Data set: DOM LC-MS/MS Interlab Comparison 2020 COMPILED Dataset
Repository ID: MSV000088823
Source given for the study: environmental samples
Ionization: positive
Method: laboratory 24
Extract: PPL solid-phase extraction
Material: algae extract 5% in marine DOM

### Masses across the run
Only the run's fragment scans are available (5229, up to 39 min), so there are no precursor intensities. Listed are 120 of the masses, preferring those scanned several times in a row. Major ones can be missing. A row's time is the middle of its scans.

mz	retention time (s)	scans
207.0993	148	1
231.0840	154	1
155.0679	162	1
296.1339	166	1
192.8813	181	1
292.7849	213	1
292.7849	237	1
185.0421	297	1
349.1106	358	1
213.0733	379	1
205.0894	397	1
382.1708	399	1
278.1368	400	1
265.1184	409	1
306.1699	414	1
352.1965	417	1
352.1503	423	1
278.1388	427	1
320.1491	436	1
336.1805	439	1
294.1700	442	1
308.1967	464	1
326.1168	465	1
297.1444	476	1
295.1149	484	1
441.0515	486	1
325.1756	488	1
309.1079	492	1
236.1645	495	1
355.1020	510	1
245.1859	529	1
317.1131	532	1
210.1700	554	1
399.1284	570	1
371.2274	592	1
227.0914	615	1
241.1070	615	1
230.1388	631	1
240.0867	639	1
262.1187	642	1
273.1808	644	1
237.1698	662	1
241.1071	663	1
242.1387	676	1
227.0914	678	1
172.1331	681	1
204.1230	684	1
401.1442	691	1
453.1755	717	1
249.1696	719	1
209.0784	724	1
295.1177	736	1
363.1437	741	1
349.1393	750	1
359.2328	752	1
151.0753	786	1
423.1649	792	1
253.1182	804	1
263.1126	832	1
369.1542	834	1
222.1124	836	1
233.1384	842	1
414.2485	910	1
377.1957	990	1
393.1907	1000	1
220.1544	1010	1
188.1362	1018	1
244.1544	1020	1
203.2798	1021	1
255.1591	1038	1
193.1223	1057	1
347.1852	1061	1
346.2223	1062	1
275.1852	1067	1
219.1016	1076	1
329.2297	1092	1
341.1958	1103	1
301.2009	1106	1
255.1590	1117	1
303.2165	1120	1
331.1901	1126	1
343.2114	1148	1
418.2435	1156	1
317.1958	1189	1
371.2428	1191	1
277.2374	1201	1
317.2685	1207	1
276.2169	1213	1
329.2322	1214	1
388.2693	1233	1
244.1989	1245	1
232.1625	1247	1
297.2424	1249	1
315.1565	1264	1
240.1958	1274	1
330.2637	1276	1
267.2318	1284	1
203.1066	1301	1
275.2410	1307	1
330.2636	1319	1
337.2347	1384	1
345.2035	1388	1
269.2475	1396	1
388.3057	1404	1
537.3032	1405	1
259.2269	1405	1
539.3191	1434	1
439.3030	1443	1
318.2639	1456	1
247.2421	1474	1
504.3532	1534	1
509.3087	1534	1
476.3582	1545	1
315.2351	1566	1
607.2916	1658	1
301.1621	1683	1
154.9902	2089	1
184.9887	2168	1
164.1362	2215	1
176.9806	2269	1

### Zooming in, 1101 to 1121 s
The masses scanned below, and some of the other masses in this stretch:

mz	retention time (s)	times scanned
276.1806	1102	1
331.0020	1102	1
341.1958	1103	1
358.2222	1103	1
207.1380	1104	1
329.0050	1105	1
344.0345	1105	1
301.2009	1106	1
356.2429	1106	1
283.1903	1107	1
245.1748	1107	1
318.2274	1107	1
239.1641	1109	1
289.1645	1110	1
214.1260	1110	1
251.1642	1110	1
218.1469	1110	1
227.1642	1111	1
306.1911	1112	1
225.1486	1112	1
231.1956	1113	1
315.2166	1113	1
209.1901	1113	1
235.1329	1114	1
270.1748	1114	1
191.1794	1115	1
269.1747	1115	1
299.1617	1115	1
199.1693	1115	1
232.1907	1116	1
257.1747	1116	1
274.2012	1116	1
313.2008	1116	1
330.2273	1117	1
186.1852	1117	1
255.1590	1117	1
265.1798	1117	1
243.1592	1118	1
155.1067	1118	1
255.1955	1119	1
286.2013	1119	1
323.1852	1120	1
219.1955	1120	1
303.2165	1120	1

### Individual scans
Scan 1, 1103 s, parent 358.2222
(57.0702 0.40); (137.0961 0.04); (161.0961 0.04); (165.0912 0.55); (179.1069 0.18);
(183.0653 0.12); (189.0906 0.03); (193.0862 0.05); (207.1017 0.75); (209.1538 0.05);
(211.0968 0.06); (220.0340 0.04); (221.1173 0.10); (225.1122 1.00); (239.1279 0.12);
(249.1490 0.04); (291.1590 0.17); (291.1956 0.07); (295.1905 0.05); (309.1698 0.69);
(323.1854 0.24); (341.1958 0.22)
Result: Likely formula C18H28O6 ([M+NH4]+, ion C18H32NO6+). (p = 0.97).
Peak assignments:
  341.1958 C18H29O6+ (loss of NH3)
  323.1854 C18H27O5+ (loss of H2O + NH3)
  309.1698 C17H25O5+
  295.1905 C17H27O4+ (loss of CH5NO2)
  291.1590 C17H23O4+
  239.1279 C13H19O4+
  225.1122 C12H17O4+
  211.0968 C11H15O4+
  209.1538 C13H21O2+
  193.0862 C11H13O3+
  183.0653 C9H11O4+
  179.1069 C11H15O2+
  165.0912 C10H13O2+
  161.0961 C11H13O+
  57.0702 C4H9+

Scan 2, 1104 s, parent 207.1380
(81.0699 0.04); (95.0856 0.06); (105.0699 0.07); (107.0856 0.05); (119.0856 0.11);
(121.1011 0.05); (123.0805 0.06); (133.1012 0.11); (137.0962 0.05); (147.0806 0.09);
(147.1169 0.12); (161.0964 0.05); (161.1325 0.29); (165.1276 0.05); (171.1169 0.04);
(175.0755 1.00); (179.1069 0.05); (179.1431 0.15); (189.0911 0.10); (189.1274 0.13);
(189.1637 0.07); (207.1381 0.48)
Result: Composition C13H19O2+; not identified further.

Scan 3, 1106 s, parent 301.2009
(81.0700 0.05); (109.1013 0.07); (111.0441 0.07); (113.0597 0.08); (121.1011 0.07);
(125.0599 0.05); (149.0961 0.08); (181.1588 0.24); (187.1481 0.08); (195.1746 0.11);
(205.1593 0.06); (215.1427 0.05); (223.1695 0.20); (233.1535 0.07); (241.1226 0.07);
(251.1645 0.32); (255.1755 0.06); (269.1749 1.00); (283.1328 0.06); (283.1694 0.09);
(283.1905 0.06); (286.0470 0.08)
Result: Likely formula C16H28O5 ([M+H]+, ion C16H29O5+). (p = 0.90).
Peak assignments:
  283.1905 C16H27O4+ (loss of H2O)
  269.1749 C15H25O4+ (loss of CH4O)
  251.1645 C15H23O3+
  233.1535 C15H21O2+
  223.1695 C14H23O2+ (loss of C2H6O3)
  215.1427 C15H19O+
  205.1593 C14H21O+
  195.1746 C13H23O+
  187.1481 C14H19+
  181.1588 C12H21O+
  149.0961 C10H13O+
  125.0599 C7H9O2+
  121.1011 C9H13+
  113.0597 C6H9O2+
  111.0441 C6H7O2+
  109.1013 C8H13+
  81.0700 C6H9+

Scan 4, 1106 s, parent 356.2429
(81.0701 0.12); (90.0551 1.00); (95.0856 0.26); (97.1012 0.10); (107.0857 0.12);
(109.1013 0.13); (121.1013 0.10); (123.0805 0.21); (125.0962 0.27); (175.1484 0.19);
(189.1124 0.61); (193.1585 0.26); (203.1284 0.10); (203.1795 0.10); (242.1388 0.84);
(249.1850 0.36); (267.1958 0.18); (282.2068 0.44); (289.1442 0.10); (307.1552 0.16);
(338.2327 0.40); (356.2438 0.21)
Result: Likely formula C19H33NO5 ([M+H]+, ion C19H34NO5+). (p = 0.90). Class: Carboxylic acids and derivatives.
Peak assignments:
  356.2438 precursor
  338.2327 C19H32NO4+ (loss of H2O)
  282.2068 C16H28NO3+ (loss of C3H6O2)
  267.1958 C16H27O3+ (loss of C3H7NO2)
  249.1850 C16H25O2+
  242.1388 C12H20NO4+
  203.1795 C15H23+
  203.1284 C10H19O4+
  193.1585 C13H21O+
  189.1124 C9H17O4+
  175.1484 C13H19+
  125.0962 C8H13O+
  123.0805 C8H11O+
  121.1013 C9H13+
  109.1013 C8H13+
  107.0857 C8H11+
  97.1012 C7H13+
  95.0856 C7H11+
  90.0551 C3H8NO2+
  81.0701 C6H9+

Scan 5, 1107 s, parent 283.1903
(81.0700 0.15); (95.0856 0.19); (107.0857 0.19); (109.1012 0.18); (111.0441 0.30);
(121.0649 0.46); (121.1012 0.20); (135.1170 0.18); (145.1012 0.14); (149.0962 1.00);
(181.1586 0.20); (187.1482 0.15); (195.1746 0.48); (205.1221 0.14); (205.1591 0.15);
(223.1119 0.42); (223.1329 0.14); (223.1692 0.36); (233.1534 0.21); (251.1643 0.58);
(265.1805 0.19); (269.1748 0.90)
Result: Composition C16H27O4+; not identified further. (p = 0.99).
Peak assignments:
  269.1748 C15H25O4+ (loss of CH2)
  265.1805 C16H25O3+ (loss of H2O)
  251.1643 C15H23O3+ (loss of CH4O)
  233.1534 C15H21O2+
  223.1692 C14H23O2+ (loss of C2H4O2)
  223.1329 C13H19O3+ (loss of C3H8O)
  205.1591 C14H21O+ (loss of C2H6O3)
  205.1221 C13H17O2+
  195.1746 C13H23O+ (loss of C3H4O3)
  187.1482 C14H19+
  181.1586 C12H21O+
  149.0962 C10H13O+
  145.1012 C11H13+
  135.1170 C10H15+
  121.1012 C9H13+
  121.0649 C8H9O+
  111.0441 C6H7O2+
  109.1012 C8H13+
  107.0857 C8H11+
  95.0856 C7H11+
  81.0700 C6H9+

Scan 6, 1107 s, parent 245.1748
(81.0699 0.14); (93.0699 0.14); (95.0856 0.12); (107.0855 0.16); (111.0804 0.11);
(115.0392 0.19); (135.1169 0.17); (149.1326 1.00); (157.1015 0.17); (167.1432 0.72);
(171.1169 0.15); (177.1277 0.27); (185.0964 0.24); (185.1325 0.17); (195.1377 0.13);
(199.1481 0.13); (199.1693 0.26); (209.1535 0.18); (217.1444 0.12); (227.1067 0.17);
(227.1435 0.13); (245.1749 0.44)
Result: Likely formula C13H24O4 ([M+H]+, ion C13H25O4+). (p = 0.98).
Peak assignments:
  245.1749 precursor
  217.1444 C11H21O4+ (loss of C2H4)
  209.1535 C13H21O2+ (loss of 2 H2O)
  199.1693 C12H23O2+ (loss of CH2O2)
  195.1377 C12H19O2+
  177.1277 C12H17O+
  167.1432 C11H19O+ (loss of C2H6O3)
  157.1015 C12H13+
  149.1326 C11H17+
  135.1169 C10H15+
  115.0392 C5H7O3+
  111.0804 C7H11O+
  107.0855 C8H11+
  95.0856 C7H11+
  93.0699 C7H9+
  81.0699 C6H9+

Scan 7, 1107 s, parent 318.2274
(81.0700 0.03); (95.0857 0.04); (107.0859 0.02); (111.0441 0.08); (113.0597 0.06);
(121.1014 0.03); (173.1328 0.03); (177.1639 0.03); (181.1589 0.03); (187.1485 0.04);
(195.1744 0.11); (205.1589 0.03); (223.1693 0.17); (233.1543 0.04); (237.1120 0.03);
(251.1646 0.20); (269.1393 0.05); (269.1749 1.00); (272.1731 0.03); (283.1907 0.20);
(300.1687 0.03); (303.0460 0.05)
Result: Composition C16H32NO5+; not identified further. (p = 1.00).
Peak assignments:
  283.1907 C16H27O4+ (loss of H2O + NH3)
  269.1749 C15H25O4+
  251.1646 C15H23O3+
  233.1543 C15H21O2+
  223.1693 C14H23O2+
  195.1744 C13H23O+
  113.0597 C6H9O2+
  111.0441 C6H7O2+
  95.0857 C7H11+

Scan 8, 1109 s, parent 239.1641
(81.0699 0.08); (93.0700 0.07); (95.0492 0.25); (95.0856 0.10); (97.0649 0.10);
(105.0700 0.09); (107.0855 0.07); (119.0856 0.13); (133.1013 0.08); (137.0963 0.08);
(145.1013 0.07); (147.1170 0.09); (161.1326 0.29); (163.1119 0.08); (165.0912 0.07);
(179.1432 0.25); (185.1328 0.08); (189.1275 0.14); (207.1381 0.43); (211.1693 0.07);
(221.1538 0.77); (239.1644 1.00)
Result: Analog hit: Methyl jasmonate | CCC=CCC1C(=O)CCC1CC(=O)OC | [M+H]+ | delta +14.0157 | +CH2. So [M+H]+ of C14H22O3. The formula is firmer than the structure.
Peak assignments:
  239.1644 precursor
  221.1538 C14H21O2+ (loss of H2O)
  207.1381 C13H19O2+ (loss of CH4O)
  189.1275 C13H17O+
  179.1432 C12H19O+ (loss of C2H4O2)
  165.0912 C10H13O2+ (loss of C4H10O)
  163.1119 C11H15O+ (loss of C3H8O2)
  161.1326 C12H17+ (loss of C2H6O3)
  147.1170 C11H15+ (loss of C3H8O3)
  145.1013 C11H13+
  137.0963 C9H13O+
  133.1013 C10H13+
  119.0856 C9H11+
  107.0855 C8H11+
  105.0700 C8H9+
  97.0649 C6H9O+
  95.0856 C7H11+
  95.0492 C6H7O+
  93.0700 C7H9+
  81.0699 C6H9+

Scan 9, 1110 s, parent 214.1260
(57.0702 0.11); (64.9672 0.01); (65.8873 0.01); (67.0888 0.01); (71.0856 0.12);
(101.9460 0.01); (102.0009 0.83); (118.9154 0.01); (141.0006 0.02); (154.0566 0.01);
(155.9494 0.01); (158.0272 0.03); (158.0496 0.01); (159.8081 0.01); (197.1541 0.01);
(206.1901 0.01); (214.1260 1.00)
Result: [M+H]+ of C11H19NOS: Octhilinone, CCCCCCCCn1sccc1=O. (p = 0.96).
Ranked candidates for C11H19NOS [M+H]+:
  96% Octhilinone, CCCCCCCCn1sccc1=O
  4% other
Peak assignments:
  214.1260 precursor
  102.0009 C3H4NOS+
  71.0856 C5H11+ from *CCCCC
  57.0702 C4H9+ from *CCCC

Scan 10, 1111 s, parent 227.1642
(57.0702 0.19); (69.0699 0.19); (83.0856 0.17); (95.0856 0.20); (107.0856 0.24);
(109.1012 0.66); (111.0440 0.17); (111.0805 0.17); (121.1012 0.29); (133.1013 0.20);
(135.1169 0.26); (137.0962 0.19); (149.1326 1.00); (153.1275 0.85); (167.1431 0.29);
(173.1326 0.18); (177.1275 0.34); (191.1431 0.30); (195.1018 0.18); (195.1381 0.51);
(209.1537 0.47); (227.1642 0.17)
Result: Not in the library, but it fragments like Methyl jasmonate (CCC=CCC1C(=O)CCC1CC(=O)OC) offset by +2.0157 = +H2. Ion C13H23O3+, neutral C13H22O3. The scaffold is a hypothesis.
Peak assignments:
  227.1642 precursor
  209.1537 C13H21O2+ (loss of H2O)
  195.1381 C12H19O2+ (loss of CH4O)
  191.1431 C13H19O+ (loss of 2 H2O)
  177.1275 C12H17O+
  167.1431 C11H19O+ (loss of C2H4O2)
  153.1275 C10H17O+ (loss of C3H6O2)
  149.1326 C11H17+ (loss of C2H6O3)
  135.1169 C10H15+ (loss of C3H8O3)
  133.1013 C10H13+
  121.1012 C9H13+
  111.0805 C7H11O+
  109.1012 C8H13+
  107.0856 C8H11+
  95.0856 C7H11+
  83.0856 C6H11+
  69.0699 C5H9+
  57.0702 C4H9+

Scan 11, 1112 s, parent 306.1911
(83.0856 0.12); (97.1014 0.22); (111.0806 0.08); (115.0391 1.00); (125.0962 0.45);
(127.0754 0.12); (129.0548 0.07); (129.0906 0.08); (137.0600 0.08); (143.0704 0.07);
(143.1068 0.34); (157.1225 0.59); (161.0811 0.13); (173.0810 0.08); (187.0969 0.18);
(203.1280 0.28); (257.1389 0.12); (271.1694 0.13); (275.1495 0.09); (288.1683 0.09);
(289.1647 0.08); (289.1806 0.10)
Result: Likely formula C14H24O6 ([M+NH4]+, ion C14H28NO6+). (p = 0.92).
Peak assignments:
  289.1647 C14H25O6+ (loss of NH3)
  275.1495 C13H23O6+ (loss of CH5N)
  257.1389 C13H21O5+
  203.1280 C10H19O4+
  187.0969 C9H15O4+
  173.0810 C8H13O4+
  161.0811 C7H13O4+
  157.1225 C9H17O2+
  143.1068 C8H15O2+
  143.0704 C7H11O3+
  137.0600 C8H9O2+
  129.0906 C7H13O2+
  129.0548 C6H9O3+
  127.0754 C7H11O2+
  125.0962 C8H13O+
  115.0391 C5H7O3+
  111.0806 C7H11O+
  97.1014 C7H13+
  83.0856 C6H11+

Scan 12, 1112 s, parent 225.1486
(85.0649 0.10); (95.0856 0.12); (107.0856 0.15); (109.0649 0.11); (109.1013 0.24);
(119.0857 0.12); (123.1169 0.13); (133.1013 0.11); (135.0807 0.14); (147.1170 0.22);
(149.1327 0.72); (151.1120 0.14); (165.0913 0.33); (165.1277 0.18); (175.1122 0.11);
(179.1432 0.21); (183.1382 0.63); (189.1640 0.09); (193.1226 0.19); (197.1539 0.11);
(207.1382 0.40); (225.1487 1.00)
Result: Composition C13H21O3+; not identified further. (p = 1.00).
Peak assignments:
  225.1487 precursor
  207.1382 C13H19O2+ (loss of H2O)
  197.1539 C12H21O2+ (loss of CO)
  193.1226 C12H17O2+ (loss of CH4O)
  183.1382 C11H19O2+ (loss of C2H2O)
  179.1432 C12H19O+ (loss of CH2O2)
  175.1122 C12H15O+
  165.1277 C11H17O+ (loss of C2H4O2)
  165.0913 C10H13O2+ (loss of C3H8O)
  151.1120 C10H15O+ (loss of C3H6O2)
  149.1327 C11H17+ (loss of C2H4O3)
  147.1170 C11H15+ (loss of C2H6O3)
  135.0807 C9H11O+ (loss of C4H10O2)
  133.1013 C10H13+ (loss of C3H8O3)
  123.1169 C9H15+
  119.0857 C9H11+
  109.1013 C8H13+
  109.0649 C7H9O+
  107.0856 C8H11+
  95.0856 C7H11+
  85.0649 C5H9O+

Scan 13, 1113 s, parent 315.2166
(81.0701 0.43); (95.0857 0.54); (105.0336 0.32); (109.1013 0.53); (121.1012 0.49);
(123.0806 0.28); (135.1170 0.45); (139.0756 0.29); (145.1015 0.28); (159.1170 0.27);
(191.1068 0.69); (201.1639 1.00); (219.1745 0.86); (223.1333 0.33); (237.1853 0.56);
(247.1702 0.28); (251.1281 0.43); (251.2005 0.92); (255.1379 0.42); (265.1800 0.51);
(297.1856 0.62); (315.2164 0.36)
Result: Likely formula C17H30O5 ([M+H]+, ion C17H31O5+). (p = 0.92).
Peak assignments:
  315.2164 precursor
  265.1800 C16H25O3+
  251.2005 C16H27O2+ (loss of CH2O2 + H2O)
  247.1702 C16H23O2+
  237.1853 C15H25O2+ (loss of C2H6O3)
  219.1745 C15H23O+
  201.1639 C15H21+
  159.1170 C12H15+
  145.1015 C11H13+
  139.0756 C8H11O2+
  135.1170 C10H15+
  123.0806 C8H11O+
  121.1012 C9H13+
  109.1013 C8H13+
  105.0336 C7H5O+
  95.0857 C7H11+
  81.0701 C6H9+

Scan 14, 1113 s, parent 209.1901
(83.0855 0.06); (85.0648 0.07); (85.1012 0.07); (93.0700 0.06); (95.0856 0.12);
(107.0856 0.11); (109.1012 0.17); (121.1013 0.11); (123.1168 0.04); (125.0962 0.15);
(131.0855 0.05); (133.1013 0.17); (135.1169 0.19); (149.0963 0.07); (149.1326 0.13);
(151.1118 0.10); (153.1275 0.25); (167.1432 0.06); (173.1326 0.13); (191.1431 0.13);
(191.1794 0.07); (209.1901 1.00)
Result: Composition C14H25O+; not identified further. (p = 1.00).
Peak assignments:
  209.1901 precursor
  191.1794 C14H23+ (loss of H2O)
  167.1432 C11H19O+ (loss of C3H6)
  153.1275 C10H17O+ (loss of C4H8)
  151.1118 C10H15O+ (loss of C4H10)
  149.1326 C11H17+ (loss of C3H8O)
  135.1169 C10H15+ (loss of C4H10O)
  125.0962 C8H13O+ (loss of C6H12)
  123.1168 C9H15+ (loss of C5H10O)
  121.1013 C9H13+ (loss of C5H12O)
  109.1012 C8H13+
  107.0856 C8H11+
  95.0856 C7H11+
  93.0700 C7H9+
  85.1012 C6H13+
  85.0648 C5H9O+
  83.0855 C6H11+

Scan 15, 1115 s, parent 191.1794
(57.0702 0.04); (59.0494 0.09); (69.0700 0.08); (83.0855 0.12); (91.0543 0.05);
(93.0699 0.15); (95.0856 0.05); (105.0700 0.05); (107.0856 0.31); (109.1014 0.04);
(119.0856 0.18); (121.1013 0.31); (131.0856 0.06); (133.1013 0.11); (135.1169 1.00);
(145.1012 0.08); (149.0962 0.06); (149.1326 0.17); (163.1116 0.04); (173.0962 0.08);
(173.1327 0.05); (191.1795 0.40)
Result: Composition C14H23+; not identified further. (p = 1.00).
Peak assignments:
  191.1795 precursor
  149.1326 C11H17+ (loss of C3H6)
  135.1169 C10H15+ (loss of C4H8)
  133.1013 C10H13+ (loss of C4H10)
  121.1013 C9H13+ (loss of C5H10)
  119.0856 C9H11+ (loss of C5H12)
  109.1014 C8H13+ (loss of C6H10)
  107.0856 C8H11+ (loss of C6H12)
  105.0700 C8H9+ (loss of C6H14)
  95.0856 C7H11+ (loss of C7H12)
  93.0699 C7H9+ (loss of C7H14)
  91.0543 C7H7+
  83.0855 C6H11+
  69.0700 C5H9+
  57.0702 C4H9+

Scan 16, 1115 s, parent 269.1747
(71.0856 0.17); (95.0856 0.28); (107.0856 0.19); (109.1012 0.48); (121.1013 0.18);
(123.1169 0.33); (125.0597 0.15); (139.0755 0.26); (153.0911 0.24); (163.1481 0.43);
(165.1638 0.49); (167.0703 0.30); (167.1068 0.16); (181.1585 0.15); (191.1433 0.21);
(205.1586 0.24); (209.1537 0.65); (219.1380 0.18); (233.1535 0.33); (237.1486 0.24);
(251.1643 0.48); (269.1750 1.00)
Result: Composition C15H25O4+; not identified further. (p = 0.99).
Peak assignments:
  269.1750 precursor
  251.1643 C15H23O3+ (loss of H2O)
  237.1486 C14H21O3+ (loss of CH4O)
  233.1535 C15H21O2+ (loss of 2 H2O)
  219.1380 C14H19O2+
  209.1537 C13H21O2+ (loss of C2H4O2)
  205.1586 C14H21O+ (loss of CH2O2 + H2O)
  191.1433 C13H19O+ (loss of C2H6O3)
  181.1585 C12H21O+ (loss of C3H4O3)
  167.1068 C10H15O2+
  167.0703 C9H11O3+
  165.1638 C12H21+
  163.1481 C12H19+
  153.0911 C9H13O2+
  139.0755 C8H11O2+
  125.0597 C7H9O2+
  123.1169 C9H15+
  121.1013 C9H13+
  109.1012 C8H13+
  107.0856 C8H11+
  95.0856 C7H11+
  71.0856 C5H11+

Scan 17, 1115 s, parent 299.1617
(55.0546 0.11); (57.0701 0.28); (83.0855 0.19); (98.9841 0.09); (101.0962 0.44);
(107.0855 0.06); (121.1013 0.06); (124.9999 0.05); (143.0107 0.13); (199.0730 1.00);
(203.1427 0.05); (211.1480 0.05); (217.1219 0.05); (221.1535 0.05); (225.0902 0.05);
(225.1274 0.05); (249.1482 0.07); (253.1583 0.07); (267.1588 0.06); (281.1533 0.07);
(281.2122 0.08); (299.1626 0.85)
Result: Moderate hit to Bis(2-butoxyethyl) hydrogen phosphate, CCCCOCCOP(=O)(O)OCCOCCCC; C12H27O6P as [M+H]+. The formula is firmer than the structure.
Peak assignments:
  299.1626 precursor
  199.0730 C6H16O5P+
  143.0107 C2H8O5P+
  101.0962 C6H13O+
  98.9841 H4O4P+
  83.0855 C6H11+
  57.0701 C4H9+
  55.0546 C4H7+

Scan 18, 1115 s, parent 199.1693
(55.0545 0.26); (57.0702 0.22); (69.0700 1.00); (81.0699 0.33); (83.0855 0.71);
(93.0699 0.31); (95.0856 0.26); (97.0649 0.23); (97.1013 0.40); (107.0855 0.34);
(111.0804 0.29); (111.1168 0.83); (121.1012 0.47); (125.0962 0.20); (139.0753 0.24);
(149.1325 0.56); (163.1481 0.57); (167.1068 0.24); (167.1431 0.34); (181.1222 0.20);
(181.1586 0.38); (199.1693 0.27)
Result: Likely formula C12H22O2 ([M+H]+, ion C12H23O2+). (p = 0.94).
Peak assignments:
  199.1693 precursor
  181.1586 C12H21O+ (loss of H2O)
  167.1431 C11H19O+ (loss of CH4O)
  163.1481 C12H19+ (loss of 2 H2O)
  149.1325 C11H17+
  125.0962 C8H13O+ (loss of C4H10O)
  121.1012 C9H13+
  111.1168 C8H15+ (loss of C4H8O2)
  111.0804 C7H11O+ (loss of C5H12O)
  107.0855 C8H11+
  97.1013 C7H13+
  97.0649 C6H9O+
  95.0856 C7H11+
  93.0699 C7H9+
  83.0855 C6H11+
  81.0699 C6H9+
  69.0700 C5H9+
  57.0702 C4H9+
  55.0545 C4H7+

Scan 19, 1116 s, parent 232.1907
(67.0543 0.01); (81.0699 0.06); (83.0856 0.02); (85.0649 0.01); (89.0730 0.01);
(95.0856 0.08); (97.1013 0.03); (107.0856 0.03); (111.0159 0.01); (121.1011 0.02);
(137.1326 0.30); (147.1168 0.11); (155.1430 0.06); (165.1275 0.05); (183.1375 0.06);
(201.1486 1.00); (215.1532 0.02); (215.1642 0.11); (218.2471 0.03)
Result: Composition C12H26NO3+; not identified further. (p = 1.00). Class: Fatty Acyls.
Peak assignments:
  215.1642 C12H23O3+ (loss of NH3)
  201.1486 C11H21O3+ (loss of CH5N)
  183.1375 C11H19O2+
  165.1275 C11H17O+
  155.1430 C10H19O+ (loss of C2H7NO2)
  147.1168 C11H15+
  137.1326 C10H17+
  95.0856 C7H11+
  81.0699 C6H9+

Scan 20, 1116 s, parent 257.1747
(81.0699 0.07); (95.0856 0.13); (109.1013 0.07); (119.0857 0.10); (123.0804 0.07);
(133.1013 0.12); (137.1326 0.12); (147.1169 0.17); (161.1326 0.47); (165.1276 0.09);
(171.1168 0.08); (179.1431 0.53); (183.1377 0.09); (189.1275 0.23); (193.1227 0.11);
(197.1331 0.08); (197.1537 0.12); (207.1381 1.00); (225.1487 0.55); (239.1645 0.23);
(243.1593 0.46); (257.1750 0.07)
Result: Composition C14H25O4+; not identified further. (p = 1.00).
Peak assignments:
  257.1750 precursor
  243.1593 C13H23O4+ (loss of CH2)
  239.1645 C14H23O3+ (loss of H2O)
  225.1487 C13H21O3+ (loss of CH4O)
  207.1381 C13H19O2+
  197.1537 C12H21O2+ (loss of C2H4O2)
  193.1227 C12H17O2+
  189.1275 C13H17O+
  183.1377 C11H19O2+ (loss of C3H6O2)
  179.1431 C12H19O+ (loss of C2H6O3)
  171.1168 C13H15+
  165.1276 C11H17O+ (loss of C3H8O3)
  161.1326 C12H17+
  147.1169 C11H15+
  137.1326 C10H17+
  133.1013 C10H13+
  123.0804 C8H11O+
  119.0857 C9H11+
  109.1013 C8H13+
  95.0856 C7H11+
  81.0699 C6H9+

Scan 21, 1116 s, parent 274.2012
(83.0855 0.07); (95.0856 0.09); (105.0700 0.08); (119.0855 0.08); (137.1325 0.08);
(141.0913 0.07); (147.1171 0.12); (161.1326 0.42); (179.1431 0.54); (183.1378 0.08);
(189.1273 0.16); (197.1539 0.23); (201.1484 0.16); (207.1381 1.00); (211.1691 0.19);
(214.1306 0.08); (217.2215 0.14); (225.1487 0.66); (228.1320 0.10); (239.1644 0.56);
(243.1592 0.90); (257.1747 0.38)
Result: Composition C14H28NO4+; not identified further. (p = 1.00).
Peak assignments:
  257.1747 C14H25O4+ (loss of NH3)
  243.1592 C13H23O4+ (loss of CH5N)
  239.1644 C14H23O3+ (loss of H2O + NH3)
  225.1487 C13H21O3+
  211.1691 C13H23O2+ (loss of CH5NO2)
  207.1381 C13H19O2+
  201.1484 C11H21O3+ (loss of C3H7NO)
  197.1539 C12H21O2+ (loss of C2H7NO2)
  189.1273 C13H17O+
  183.1378 C11H19O2+ (loss of C3H9NO2)
  179.1431 C12H19O+
  161.1326 C12H17+
  147.1171 C11H15+
  141.0913 C8H13O2+
  137.1325 C10H17+
  119.0855 C9H11+
  105.0700 C8H9+
  95.0856 C7H11+
  83.0855 C6H11+

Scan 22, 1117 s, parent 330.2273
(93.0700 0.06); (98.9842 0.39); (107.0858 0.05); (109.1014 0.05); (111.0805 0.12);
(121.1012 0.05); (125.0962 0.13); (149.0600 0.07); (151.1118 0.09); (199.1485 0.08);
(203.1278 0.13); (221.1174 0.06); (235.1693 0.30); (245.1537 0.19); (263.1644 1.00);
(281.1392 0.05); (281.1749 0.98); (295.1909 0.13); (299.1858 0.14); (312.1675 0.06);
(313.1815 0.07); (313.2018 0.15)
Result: Likely formula C17H28O5 ([M+NH4]+, ion C17H32NO5+). (p = 0.97).
Peak assignments:
  313.2018 C17H29O5+ (loss of NH3)
  299.1858 C16H27O5+ (loss of CH5N)
  295.1909 C17H27O4+ (loss of H2O + NH3)
  281.1749 C16H25O4+
  263.1644 C16H23O3+
  245.1537 C16H21O2+
  235.1693 C15H23O2+
  203.1278 C10H19O4+
  199.1485 C15H19+
  151.1118 C10H15O+
  149.0600 C9H9O2+
  125.0962 C8H13O+
  121.1012 C9H13+
  111.0805 C7H11O+
  109.1014 C8H13+
  107.0858 C8H11+
  93.0700 C7H9+

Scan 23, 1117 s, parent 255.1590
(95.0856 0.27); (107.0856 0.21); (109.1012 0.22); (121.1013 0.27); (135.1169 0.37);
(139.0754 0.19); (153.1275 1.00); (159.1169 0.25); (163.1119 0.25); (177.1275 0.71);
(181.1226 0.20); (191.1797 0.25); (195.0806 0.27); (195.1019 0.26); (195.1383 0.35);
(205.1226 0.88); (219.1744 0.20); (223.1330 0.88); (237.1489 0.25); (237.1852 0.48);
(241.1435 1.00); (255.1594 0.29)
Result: Composition C14H23O4+; not identified further. (p = 1.00).
Peak assignments:
  255.1594 precursor
  241.1435 C13H21O4+ (loss of CH2)
  237.1489 C14H21O3+ (loss of H2O)
  223.1330 C13H19O3+ (loss of CH4O)
  205.1226 C13H17O2+
  195.1383 C12H19O2+ (loss of C2H4O2)
  195.1019 C11H15O3+ (loss of C3H8O)
  181.1226 C11H17O2+ (loss of C3H6O2)
  177.1275 C12H17O+ (loss of C2H6O3)
  163.1119 C11H15O+ (loss of C3H8O3)
  159.1169 C12H15+
  153.1275 C10H17O+
  139.0754 C8H11O2+
  135.1169 C10H15+
  121.1013 C9H13+
  109.1012 C8H13+
  107.0856 C8H11+
  95.0856 C7H11+

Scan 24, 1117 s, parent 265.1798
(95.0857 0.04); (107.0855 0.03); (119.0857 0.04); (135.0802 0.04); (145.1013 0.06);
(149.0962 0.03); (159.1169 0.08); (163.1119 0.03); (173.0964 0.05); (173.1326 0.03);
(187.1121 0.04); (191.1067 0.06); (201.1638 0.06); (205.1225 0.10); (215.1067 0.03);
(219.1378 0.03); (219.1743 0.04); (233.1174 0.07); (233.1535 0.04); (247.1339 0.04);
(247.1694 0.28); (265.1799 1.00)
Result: Likely formula C16H24O3 ([M+H]+, ion C16H25O3+). (p = 0.84).
Peak assignments:
  265.1799 precursor
  247.1694 C16H23O2+ (loss of H2O)
  233.1535 C15H21O2+ (loss of CH4O)
  219.1743 C15H23O+ (loss of CH2O2)
  219.1378 C14H19O2+ (loss of C2H6O)
  205.1225 C13H17O2+ (loss of C3H8O)
  201.1638 C15H21+ (loss of CH2O2 + H2O)
  191.1067 C12H15O2+ (loss of C4H10O)
  187.1121 C13H15O+
  173.1326 C13H17+ (loss of C3H8O3)
  163.1119 C11H15O+
  159.1169 C12H15+
  149.0962 C10H13O+
  145.1013 C11H13+
  135.0802 C9H11O+
  119.0857 C9H11+
  107.0855 C8H11+
  95.0857 C7H11+

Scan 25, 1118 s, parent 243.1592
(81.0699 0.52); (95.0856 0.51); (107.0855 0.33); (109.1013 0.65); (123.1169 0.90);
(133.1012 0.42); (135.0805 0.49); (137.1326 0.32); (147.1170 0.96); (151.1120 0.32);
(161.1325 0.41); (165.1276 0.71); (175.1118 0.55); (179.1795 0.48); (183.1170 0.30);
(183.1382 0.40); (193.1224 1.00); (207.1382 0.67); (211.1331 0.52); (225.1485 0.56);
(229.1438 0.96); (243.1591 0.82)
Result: Composition C13H23O4+; not identified further. (p = 0.99).
Peak assignments:
  243.1591 precursor
  229.1438 C12H21O4+ (loss of CH2)
  225.1485 C13H21O3+ (loss of H2O)
  211.1331 C12H19O3+ (loss of CH4O)
  207.1382 C13H19O2+ (loss of 2 H2O)
  193.1224 C12H17O2+
  183.1382 C11H19O2+ (loss of C2H4O2)
  175.1118 C12H15O+
  165.1276 C11H17O+ (loss of C2H6O3)
  161.1325 C12H17+
  151.1120 C10H15O+ (loss of C3H8O3)
  147.1170 C11H15+
  137.1326 C10H17+
  133.1012 C10H13+
  123.1169 C9H15+
  109.1013 C8H13+
  107.0855 C8H11+
  95.0856 C7H11+
  81.0699 C6H9+

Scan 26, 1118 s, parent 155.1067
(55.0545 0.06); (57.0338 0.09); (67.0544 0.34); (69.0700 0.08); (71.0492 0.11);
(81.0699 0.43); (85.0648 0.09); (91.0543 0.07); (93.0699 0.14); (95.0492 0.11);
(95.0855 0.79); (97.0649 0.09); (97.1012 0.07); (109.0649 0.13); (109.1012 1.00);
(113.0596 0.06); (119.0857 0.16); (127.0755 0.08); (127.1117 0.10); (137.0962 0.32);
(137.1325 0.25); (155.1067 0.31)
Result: Likely formula C9H14O2 ([M+H]+, ion C9H15O2+). (p = 0.82).
Ranked candidates for C9H14O2 [M+H]+:
  18% 5-pent-1-enyloxolan-2-one, CCCC=CC1CCC(=O)O1
  82% other
Peak assignments:
  155.1067 precursor
  137.0962 C9H13O+ (loss of H2O)
  127.1117 C8H15O+ (loss of CO)
  127.0755 C7H11O2+ (loss of C2H4)
  119.0857 C9H11+ (loss of 2 H2O)
  113.0596 C6H9O2+ (loss of C3H6)
  109.1012 C8H13+ (loss of CH2O2)
  109.0649 C7H9O+ (loss of C2H6O)
  97.1012 C7H13+ (loss of C2H2O2)
  97.0649 C6H9O+ (loss of C3H6O)
  95.0855 C7H11+ (loss of C2H4O2)
  95.0492 C6H7O+ (loss of C3H8O)
  93.0699 C7H9+ (loss of C2H6O2)
  91.0543 C7H7+
  85.0648 C5H9O+ (loss of C4H6O)
  81.0699 C6H9+ (loss of C3H6O2)
  71.0492 C4H7O+ (loss of C5H8O)
  69.0700 C5H9+ (loss of C4H6O2)
  67.0544 C5H7+ (loss of C4H8O2)
  57.0338 C3H5O+ (loss of C6H10O)
  55.0545 C4H7+

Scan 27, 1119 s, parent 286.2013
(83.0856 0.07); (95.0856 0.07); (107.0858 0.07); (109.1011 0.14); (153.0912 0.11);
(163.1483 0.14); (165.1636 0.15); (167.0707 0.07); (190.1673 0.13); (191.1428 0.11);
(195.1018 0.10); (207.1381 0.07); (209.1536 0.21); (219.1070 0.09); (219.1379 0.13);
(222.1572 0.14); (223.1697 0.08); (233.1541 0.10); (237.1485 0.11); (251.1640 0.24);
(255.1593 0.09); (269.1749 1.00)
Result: Composition C15H28NO4+; not identified further. (p = 1.00).
Peak assignments:
  269.1749 C15H25O4+ (loss of NH3)
  255.1593 C14H23O4+ (loss of CH5N)
  251.1640 C15H23O3+ (loss of H2O + NH3)
  237.1485 C14H21O3+
  233.1541 C15H21O2+ (loss of 2 H2O + NH3)
  223.1697 C14H23O2+ (loss of CH5NO2)
  219.1379 C14H19O2+
  209.1536 C13H21O2+ (loss of C2H7NO2)
  207.1381 C13H19O2+
  191.1428 C13H19O+
  165.1636 C12H21+
  163.1483 C12H19+
  153.0912 C9H13O2+
  109.1011 C8H13+
  107.0858 C8H11+
  95.0856 C7H11+
  83.0856 C6H11+

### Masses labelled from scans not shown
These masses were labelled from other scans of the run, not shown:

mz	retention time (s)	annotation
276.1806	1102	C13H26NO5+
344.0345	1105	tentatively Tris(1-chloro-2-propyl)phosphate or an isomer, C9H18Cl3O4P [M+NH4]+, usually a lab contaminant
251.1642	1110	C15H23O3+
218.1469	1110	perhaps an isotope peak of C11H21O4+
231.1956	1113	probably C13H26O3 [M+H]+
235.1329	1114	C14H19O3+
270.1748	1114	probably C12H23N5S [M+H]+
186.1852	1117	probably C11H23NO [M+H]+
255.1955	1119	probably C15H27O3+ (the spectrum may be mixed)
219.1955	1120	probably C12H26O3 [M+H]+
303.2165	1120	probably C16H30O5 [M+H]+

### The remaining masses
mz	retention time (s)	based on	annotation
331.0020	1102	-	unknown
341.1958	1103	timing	probably [M+H]+ of the molecule that gives 358.2222 (C18H28O6)
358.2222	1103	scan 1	probably C18H28O6 [M+NH4]+
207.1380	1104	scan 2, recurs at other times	probably C13H19O2+ (perhaps background, or a peak's tail)
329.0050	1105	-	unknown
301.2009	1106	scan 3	probably C16H28O5 [M+H]+
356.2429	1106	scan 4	probably C19H33NO5 [M+H]+
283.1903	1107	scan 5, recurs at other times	C16H27O4+ (perhaps background, or a peak's tail)
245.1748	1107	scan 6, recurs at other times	probably C13H24O4 [M+H]+ (perhaps background, or a peak's tail)
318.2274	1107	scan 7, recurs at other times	C16H32NO5+ (perhaps background, or a peak's tail)
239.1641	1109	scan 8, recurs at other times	probably C14H22O3 [M+H]+ (perhaps background, or a peak's tail)
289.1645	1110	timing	probably [M+H]+ of the molecule that gives 306.1911 (C14H24O6)
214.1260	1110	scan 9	Octhilinone, C11H19NOS [M+H]+, usually a lab contaminant
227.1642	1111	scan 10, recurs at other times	C13H23O3+ (perhaps background, or a peak's tail)
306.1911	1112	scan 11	probably C14H24O6 [M+NH4]+
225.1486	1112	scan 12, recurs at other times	C13H21O3+ (perhaps background, or a peak's tail)
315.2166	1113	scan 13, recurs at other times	probably C17H30O5 [M+H]+ (perhaps background, or a peak's tail)
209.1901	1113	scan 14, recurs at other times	C14H25O+ (perhaps background, or a peak's tail)
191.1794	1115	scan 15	C14H23+
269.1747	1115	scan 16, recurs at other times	C15H25O4+ (perhaps background, or a peak's tail)
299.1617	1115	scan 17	tentatively Bis(2-butoxyethyl) hydrogen phosphate or an isomer, C12H27O6P [M+H]+, usually a lab contaminant
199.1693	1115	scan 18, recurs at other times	probably C12H22O2 [M+H]+ (perhaps background, or a peak's tail)
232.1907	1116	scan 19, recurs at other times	C12H26NO3+ (perhaps background, or a peak's tail)
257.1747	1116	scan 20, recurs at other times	C14H25O4+ (perhaps background, or a peak's tail)
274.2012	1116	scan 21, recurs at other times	C14H28NO4+ (perhaps background, or a peak's tail)
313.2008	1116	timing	probably [M+H]+ of the molecule that gives 330.2273 (C17H28O5), in a PEG-type series, so probably a contaminant
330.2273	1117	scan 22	probably C17H28O5 [M+NH4]+, in a PEG-type series, so probably a contaminant
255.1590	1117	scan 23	C14H23O4+
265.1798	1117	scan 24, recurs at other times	probably C16H24O3 [M+H]+ (perhaps background, or a peak's tail)
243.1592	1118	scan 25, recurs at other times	C13H23O4+ (perhaps background, or a peak's tail)
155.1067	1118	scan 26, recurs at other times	probably C9H14O2 [M+H]+ (perhaps background, or a peak's tail)
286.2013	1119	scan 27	C15H28NO4+, in a PEG-type series, so probably a contaminant
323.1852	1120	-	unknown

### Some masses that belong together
- At 1103 s, 2 masses probably come from one molecule, C18H28O6: 358.2222 [M+NH4]+ and 341.1958 [M+H]+.
- At 1112 s, 2 masses probably come from one molecule, C14H24O6: 306.1911 [M+NH4]+ and 289.1645 [M+H]+.
- At 1117 s, 2 masses probably come from one molecule, C17H28O5, in a PEG-type series, so probably a contaminant: 330.2273 [M+NH4]+ and 313.2008 [M+H]+.